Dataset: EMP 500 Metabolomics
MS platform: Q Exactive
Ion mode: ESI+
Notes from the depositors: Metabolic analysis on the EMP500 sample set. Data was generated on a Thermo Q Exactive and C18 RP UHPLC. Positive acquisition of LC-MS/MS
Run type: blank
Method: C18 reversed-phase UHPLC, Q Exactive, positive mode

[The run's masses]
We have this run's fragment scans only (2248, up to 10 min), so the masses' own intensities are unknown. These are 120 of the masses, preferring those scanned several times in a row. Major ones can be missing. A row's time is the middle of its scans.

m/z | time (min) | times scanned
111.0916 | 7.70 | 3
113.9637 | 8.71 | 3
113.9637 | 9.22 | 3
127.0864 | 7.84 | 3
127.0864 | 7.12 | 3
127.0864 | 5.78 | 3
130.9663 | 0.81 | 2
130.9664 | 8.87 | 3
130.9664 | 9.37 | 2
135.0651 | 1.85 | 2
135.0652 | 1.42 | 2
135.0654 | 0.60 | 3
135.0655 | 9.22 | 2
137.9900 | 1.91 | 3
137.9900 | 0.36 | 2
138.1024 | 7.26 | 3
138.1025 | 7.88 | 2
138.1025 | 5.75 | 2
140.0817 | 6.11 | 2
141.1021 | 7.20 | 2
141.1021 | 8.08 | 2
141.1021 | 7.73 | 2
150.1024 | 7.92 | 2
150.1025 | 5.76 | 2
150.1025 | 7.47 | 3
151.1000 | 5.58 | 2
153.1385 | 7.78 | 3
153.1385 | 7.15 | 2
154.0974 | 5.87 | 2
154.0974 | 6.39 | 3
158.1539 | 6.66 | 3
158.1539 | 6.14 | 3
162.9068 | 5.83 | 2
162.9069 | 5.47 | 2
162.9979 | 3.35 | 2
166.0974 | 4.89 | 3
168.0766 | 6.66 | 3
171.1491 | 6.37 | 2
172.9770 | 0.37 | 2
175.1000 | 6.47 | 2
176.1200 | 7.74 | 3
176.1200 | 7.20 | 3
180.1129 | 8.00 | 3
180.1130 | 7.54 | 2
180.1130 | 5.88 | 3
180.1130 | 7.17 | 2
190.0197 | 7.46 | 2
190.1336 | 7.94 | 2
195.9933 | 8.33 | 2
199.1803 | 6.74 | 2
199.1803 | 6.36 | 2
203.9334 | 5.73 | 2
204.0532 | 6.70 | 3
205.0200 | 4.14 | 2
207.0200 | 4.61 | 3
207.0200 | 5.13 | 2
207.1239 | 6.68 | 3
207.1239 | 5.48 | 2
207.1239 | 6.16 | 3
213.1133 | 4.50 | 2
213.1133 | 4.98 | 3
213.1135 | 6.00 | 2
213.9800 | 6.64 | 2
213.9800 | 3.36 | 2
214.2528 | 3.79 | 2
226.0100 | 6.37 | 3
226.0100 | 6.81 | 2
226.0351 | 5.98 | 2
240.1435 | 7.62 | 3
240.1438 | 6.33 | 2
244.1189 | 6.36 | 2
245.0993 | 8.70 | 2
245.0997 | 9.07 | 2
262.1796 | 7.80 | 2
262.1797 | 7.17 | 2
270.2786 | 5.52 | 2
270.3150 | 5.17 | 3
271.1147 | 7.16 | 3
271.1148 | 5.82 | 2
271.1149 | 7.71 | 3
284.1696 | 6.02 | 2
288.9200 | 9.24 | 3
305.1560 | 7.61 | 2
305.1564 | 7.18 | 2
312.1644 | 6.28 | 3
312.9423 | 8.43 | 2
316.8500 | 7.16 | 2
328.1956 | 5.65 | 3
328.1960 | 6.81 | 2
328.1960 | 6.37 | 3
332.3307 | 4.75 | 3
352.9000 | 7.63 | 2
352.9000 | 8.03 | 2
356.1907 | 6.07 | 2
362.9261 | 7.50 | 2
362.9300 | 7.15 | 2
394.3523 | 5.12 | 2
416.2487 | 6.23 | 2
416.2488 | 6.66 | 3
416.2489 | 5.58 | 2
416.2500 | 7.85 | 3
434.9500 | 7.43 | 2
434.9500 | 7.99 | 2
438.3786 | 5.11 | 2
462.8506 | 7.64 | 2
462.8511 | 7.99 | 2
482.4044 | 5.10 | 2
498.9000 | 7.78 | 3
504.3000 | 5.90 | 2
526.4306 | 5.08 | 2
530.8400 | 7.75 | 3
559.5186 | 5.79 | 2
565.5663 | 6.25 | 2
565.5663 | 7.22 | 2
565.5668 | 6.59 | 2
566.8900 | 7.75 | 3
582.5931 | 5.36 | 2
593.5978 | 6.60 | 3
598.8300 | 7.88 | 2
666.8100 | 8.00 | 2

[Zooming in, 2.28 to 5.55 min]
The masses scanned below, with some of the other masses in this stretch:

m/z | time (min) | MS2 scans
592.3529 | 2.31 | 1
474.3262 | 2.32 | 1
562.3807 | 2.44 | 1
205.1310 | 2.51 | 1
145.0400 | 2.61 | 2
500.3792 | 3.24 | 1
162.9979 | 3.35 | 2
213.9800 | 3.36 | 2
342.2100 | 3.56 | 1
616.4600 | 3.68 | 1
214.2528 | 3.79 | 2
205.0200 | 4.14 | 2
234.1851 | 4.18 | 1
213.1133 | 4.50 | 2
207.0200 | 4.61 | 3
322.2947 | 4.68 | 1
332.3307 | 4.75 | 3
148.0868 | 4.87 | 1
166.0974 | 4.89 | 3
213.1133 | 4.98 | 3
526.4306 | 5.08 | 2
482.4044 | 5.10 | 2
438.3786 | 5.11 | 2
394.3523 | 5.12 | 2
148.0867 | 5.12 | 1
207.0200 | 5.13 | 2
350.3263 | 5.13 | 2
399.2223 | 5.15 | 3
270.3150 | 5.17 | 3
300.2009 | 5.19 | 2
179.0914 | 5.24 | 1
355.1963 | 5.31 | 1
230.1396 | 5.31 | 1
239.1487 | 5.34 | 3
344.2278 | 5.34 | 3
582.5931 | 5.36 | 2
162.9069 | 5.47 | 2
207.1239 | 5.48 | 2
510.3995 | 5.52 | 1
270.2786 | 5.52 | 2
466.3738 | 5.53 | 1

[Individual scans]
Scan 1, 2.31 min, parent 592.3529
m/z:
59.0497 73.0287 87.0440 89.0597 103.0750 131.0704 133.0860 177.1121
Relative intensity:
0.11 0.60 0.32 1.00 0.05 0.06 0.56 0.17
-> C25H54NO14+; most likely C25H50O14 as [M+NH4]+. No structure assigned. Likely class: Carboxylic acids and derivatives.
Structure candidates for C25H50O14 [M+NH4]+, most likely first: O=COCCOCCOCCOCCOCCOCCOCCOCCOCCOCCOCCOCCO (in silico) 0.19 | COC(=O)COCCOCCOCCOCCOCCOCCOCCOCCOCCOCCOCCO 0.05 | O=C(O)CCOCCOCCOCCOCCOCCOCCOCCOCCOCCOCCOCCO 0.04 | none of these 0.72
Peaks: 59.0497: C3H7O+ | 73.0287: C3H5O2+ | 87.0440: C4H7O2+ | 89.0597: C4H9O2+ | 103.0750: C5H11O2+ | 131.0704: C6H11O3+ | 133.0860: C6H13O3+ | 177.1121: C8H17O4+

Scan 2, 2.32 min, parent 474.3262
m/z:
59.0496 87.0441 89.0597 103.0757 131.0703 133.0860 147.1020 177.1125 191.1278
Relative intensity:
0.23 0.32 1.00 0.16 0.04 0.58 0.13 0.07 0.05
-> C21H48NO10+; most likely C21H44O10 as [M+NH4]+. No structure assigned. Likely class: Organooxygen compounds.
Structure candidates for C21H44O10 [M+NH4]+, most likely first: CCOCCOCCOCCOCCOCCOCCOCCOCCOCCOC 0.12 | none of these 0.88
Peaks: 59.0496: C3H7O+ | 87.0441: C4H7O2+ | 89.0597: C4H9O2+ | 103.0757: C5H11O2+ | 131.0703: C6H11O3+ | 133.0860: C6H13O3+ | 147.1020: C7H15O3+ | 177.1125: C8H17O4+ | 191.1278: C9H19O4+

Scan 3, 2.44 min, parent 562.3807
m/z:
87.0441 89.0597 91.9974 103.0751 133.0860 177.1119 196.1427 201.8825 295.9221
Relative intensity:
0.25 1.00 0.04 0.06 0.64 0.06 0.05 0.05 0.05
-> C25H56NO12+; most likely C25H52O12 as [M+NH4]+. No structure assigned. Likely class: Organooxygen compounds.
Structure candidates for C25H52O12 [M+NH4]+, most likely first: CC(C)OCCOCCOCCOCCOCCOCCOCCOCCOCCOCCOCCO 0.06 | CCOCCOCCOCCOCCOCCOCCOCCOCCOCCOCCOCCOC 0.05 | CC(COCCOCCOCCOCCOCCO)OCC(C)OCC(C)OCCOCCOCCO (in silico) 0.04 | none of these 0.85
Peaks: 87.0441: C4H7O2+ | 89.0597: C4H9O2+ | 103.0751: C5H11O2+ | 133.0860: C6H13O3+ | 177.1119: C8H17O4+

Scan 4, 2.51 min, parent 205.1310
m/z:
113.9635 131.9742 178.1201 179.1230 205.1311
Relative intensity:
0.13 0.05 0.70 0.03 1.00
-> Composition C10H18N2NaO+; not identified further.
Peaks: 178.1201: C9H17NNaO+ | 205.1311: C10H18N2NaO+ precursor

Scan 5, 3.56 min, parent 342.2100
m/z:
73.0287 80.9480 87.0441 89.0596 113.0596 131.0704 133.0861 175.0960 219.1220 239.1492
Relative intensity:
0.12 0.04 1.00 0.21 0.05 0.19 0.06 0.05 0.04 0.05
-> C14H32NO8+; most likely C14H28O8 as [M+NH4]+. No structure assigned.
Structure candidates for C14H28O8 [M+NH4]+, most likely first: formylmethyl hexaethylene glycol, O=CCOCCOCCOCCOCCOCCOCCO 0.20 | O=C(O)CCCOCCOCCOCCOCCOCCO (in silico) 0.04 | 1,4,7,10,13,16-hexaoxacycloicosane-18,19-diol, OC1COCCOCCOCCOCCOCCOCC1O 0.04 | none of these 0.72
Peaks: 73.0287: C3H5O2+ | 87.0441: C4H7O2+ | 89.0596: C4H9O2+ | 113.0596: C6H9O2+ | 131.0704: C6H11O3+ | 133.0861: C6H13O3+ | 175.0960: C8H15O4+ | 239.1492: C10H23O6+

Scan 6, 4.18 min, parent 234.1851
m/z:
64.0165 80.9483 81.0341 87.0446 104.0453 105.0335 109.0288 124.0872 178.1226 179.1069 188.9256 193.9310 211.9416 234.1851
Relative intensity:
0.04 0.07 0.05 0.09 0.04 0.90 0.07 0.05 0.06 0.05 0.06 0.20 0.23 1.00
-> Composition C15H24NO+; not identified further. Likely class: Benzene and substituted derivatives.
Peaks: 81.0341: C5H5O+ | 105.0335: C7H5O+ | 178.1226: C11H16NO+ | 234.1851: C15H24NO+ precursor

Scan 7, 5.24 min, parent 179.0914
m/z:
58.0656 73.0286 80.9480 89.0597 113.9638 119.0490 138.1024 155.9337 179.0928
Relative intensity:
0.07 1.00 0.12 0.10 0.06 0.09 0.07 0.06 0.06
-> Composition C7H15O5+; not identified further. Another ion of the same compound would help confirm this.
Peaks: 73.0286: C3H5O2+ | 89.0597: C4H9O2+ | 179.0928: C7H15O5+ precursor

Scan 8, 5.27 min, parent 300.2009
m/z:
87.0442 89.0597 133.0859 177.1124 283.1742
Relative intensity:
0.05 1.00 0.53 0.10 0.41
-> Hexaethylene glycol, OCCOCCOCCOCCOCCOCCO; C12H26O7, [M+NH4]+. No standard was run. Likely class: Organooxygen compounds.
Structure candidates for C12H26O7 [M+NH4]+, most likely first: Hexaethylene glycol, OCCOCCOCCOCCOCCOCCO 0.95 | none of these 0.05
Peaks: 87.0442: C4H7O2+ | 89.0597: C4H9O2+ from *CCOCCO | 133.0859: C6H13O3+ from *CCOCCOCCO | 283.1742: C12H27O7+

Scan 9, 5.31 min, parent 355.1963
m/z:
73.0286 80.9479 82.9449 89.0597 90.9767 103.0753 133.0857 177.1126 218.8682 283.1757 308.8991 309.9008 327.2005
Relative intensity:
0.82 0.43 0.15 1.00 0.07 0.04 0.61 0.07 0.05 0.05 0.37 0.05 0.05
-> C15H31O9+; most likely C15H30O9 as [M+H]+. No structure assigned.
Structure candidates for C15H30O9 [M+H]+, most likely first: O=COCCOCCOCCOCCOCCOCCOCCO (in silico) 0.22 | none of these 0.78
Peaks: 73.0286: C3H5O2+ | 89.0597: C4H9O2+ | 103.0753: C5H11O2+ | 133.0857: C6H13O3+ | 177.1126: C8H17O4+ | 283.1757: C12H27O7+ | 327.2005: C14H31O8+

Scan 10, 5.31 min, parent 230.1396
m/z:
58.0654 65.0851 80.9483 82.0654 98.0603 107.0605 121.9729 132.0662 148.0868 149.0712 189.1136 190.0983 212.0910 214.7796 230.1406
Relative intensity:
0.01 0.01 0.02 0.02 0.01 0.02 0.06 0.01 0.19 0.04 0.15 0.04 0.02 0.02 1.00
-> Composition C12H16N5+; not identified further.
Peaks: 58.0654: C3H8N+ | 82.0654: C5H8N+ | 107.0605: C6H7N2+ | 148.0868: C8H10N3+ | 189.1136: C10H13N4+ | 230.1406: C12H16N5+ precursor

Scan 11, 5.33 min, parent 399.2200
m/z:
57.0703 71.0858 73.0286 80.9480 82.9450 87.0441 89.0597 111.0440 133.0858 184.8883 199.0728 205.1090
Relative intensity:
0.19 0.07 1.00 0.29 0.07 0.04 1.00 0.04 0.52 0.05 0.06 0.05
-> C17H35O10+; most likely C17H34O10 as [M+H]+. No structure assigned.
Structure candidates for C17H34O10 [M+H]+, most likely first: O=COCCOCCOCCOCCOCCOCCOCCOCCO (in silico) 0.17 | O=C(O)CCOCCOCCOCCOCCOCCOCCOCCO 0.15 | none of these 0.68
Peaks: 57.0703: C4H9+ | 71.0858: C5H11+ | 73.0286: C3H5O2+ | 87.0441: C4H7O2+ | 89.0597: C4H9O2+ | 111.0440: C6H7O2+ | 133.0858: C6H13O3+

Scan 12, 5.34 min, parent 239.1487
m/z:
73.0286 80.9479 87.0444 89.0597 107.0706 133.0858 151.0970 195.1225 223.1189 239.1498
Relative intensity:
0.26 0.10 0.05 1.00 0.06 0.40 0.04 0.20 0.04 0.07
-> Composition C10H23O6+; not identified further. Likely class: Organooxygen compounds. Possibly formed in the source.
Peaks: 73.0286: C3H5O2+ | 87.0444: C4H7O2+ | 89.0597: C4H9O2+ | 107.0706: C4H11O3+ | 133.0858: C6H13O3+ | 151.0970: C6H15O4+ | 195.1225: C8H19O5+ | 239.1498: C10H23O6+ precursor

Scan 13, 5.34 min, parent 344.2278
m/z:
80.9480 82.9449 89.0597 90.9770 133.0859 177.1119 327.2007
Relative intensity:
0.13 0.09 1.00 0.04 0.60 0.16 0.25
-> heptaethylene glycol, OCCOCCOCCOCCOCCOCCOCCO; C14H30O8, [M+NH4]+. No standard was run. Likely class: Organooxygen compounds.
Structure candidates for C14H30O8 [M+NH4]+, most likely first: heptaethylene glycol, OCCOCCOCCOCCOCCOCCOCCO 0.95 | none of these 0.05
Peaks: 89.0597: C4H9O2+ from *CCOCCO | 133.0859: C6H13O3+ from *CCOCCOCCO | 177.1119: C8H17O4+ from *CCOCCOCCOCCO | 327.2007: C14H31O8+

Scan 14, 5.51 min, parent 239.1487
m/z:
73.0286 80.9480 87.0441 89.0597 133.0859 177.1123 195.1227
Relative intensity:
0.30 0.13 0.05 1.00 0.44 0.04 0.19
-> Composition C10H23O6+; not identified further. Likely class: Organooxygen compounds. Possibly formed in the source.
Peaks: 73.0286: C3H5O2+ | 87.0441: C4H7O2+ | 89.0597: C4H9O2+ | 133.0859: C6H13O3+ | 177.1123: C8H17O4+ | 195.1227: C8H19O5+

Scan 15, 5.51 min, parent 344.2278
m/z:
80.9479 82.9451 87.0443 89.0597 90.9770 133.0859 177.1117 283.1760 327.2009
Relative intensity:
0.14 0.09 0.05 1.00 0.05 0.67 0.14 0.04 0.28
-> heptaethylene glycol, OCCOCCOCCOCCOCCOCCOCCO; C14H30O8, [M+NH4]+. No standard was run. Likely class: Organooxygen compounds.
Structure candidates for C14H30O8 [M+NH4]+, most likely first: heptaethylene glycol, OCCOCCOCCOCCOCCOCCOCCO 0.95 | none of these 0.05
Peaks: 87.0443: C4H7O2+ | 89.0597: C4H9O2+ from *CCOCCO | 133.0859: C6H13O3+ from *CCOCCOCCO | 177.1117: C8H17O4+ from *CCOCCOCCOCCO | 283.1760: C12H27O7+ from *OCCOCCOCCOCCOCCOCCO | 327.2009: C14H31O8+

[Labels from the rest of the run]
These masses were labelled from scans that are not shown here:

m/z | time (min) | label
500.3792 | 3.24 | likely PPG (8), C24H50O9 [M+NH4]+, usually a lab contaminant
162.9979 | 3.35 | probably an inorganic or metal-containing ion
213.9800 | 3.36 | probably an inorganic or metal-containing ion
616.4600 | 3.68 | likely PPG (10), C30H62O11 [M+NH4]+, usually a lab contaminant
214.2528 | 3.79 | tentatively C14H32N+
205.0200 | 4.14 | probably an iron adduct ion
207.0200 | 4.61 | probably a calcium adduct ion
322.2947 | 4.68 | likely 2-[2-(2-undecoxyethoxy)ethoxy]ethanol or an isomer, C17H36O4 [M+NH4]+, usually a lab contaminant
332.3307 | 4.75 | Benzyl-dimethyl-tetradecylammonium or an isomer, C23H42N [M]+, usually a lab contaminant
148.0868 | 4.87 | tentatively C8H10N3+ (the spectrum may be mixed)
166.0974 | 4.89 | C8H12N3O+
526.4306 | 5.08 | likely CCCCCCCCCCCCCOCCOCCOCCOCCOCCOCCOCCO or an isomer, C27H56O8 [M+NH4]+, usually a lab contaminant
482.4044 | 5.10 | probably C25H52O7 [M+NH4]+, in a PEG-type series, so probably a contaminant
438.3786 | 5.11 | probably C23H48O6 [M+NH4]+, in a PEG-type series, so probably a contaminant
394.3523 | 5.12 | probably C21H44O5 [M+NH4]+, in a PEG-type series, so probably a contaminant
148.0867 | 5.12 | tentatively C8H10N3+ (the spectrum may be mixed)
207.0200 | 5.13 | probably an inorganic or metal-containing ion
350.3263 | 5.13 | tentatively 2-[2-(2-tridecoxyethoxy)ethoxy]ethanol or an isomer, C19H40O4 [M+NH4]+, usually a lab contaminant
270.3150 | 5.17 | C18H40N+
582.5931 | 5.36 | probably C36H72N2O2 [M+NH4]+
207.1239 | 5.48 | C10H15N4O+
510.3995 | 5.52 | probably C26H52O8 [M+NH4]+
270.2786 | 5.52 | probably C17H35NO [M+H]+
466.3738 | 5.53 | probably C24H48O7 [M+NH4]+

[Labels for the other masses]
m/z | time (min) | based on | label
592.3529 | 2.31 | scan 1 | probably C25H50O14 [M+NH4]+
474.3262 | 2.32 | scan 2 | probably C21H44O10 [M+NH4]+
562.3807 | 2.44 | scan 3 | probably C25H52O12 [M+NH4]+
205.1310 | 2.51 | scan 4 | C10H18N2NaO+
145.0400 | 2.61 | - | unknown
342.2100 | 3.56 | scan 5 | probably C14H28O8 [M+NH4]+
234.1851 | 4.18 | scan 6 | C15H24NO+
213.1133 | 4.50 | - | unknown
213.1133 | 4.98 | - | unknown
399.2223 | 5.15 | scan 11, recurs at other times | probably C17H34O10 [M+H]+ (perhaps background, or a peak's tail)
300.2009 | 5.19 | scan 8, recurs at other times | Hexaethylene glycol, C12H26O7 [M+NH4]+, usually a lab contaminant (perhaps background, or a peak's tail)
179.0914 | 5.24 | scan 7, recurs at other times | probably C7H15O5+ (perhaps background, or a peak's tail)
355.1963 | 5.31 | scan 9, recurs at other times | probably C15H30O9 [M+H]+ (perhaps background, or a peak's tail)
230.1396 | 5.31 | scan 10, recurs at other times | C12H16N5+ (perhaps background, or a peak's tail)
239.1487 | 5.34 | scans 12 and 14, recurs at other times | C10H23O6+ (perhaps background, or a peak's tail)
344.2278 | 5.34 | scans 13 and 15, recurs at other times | heptaethylene glycol, C14H30O8 [M+NH4]+, usually a lab contaminant (perhaps background, or a peak's tail)
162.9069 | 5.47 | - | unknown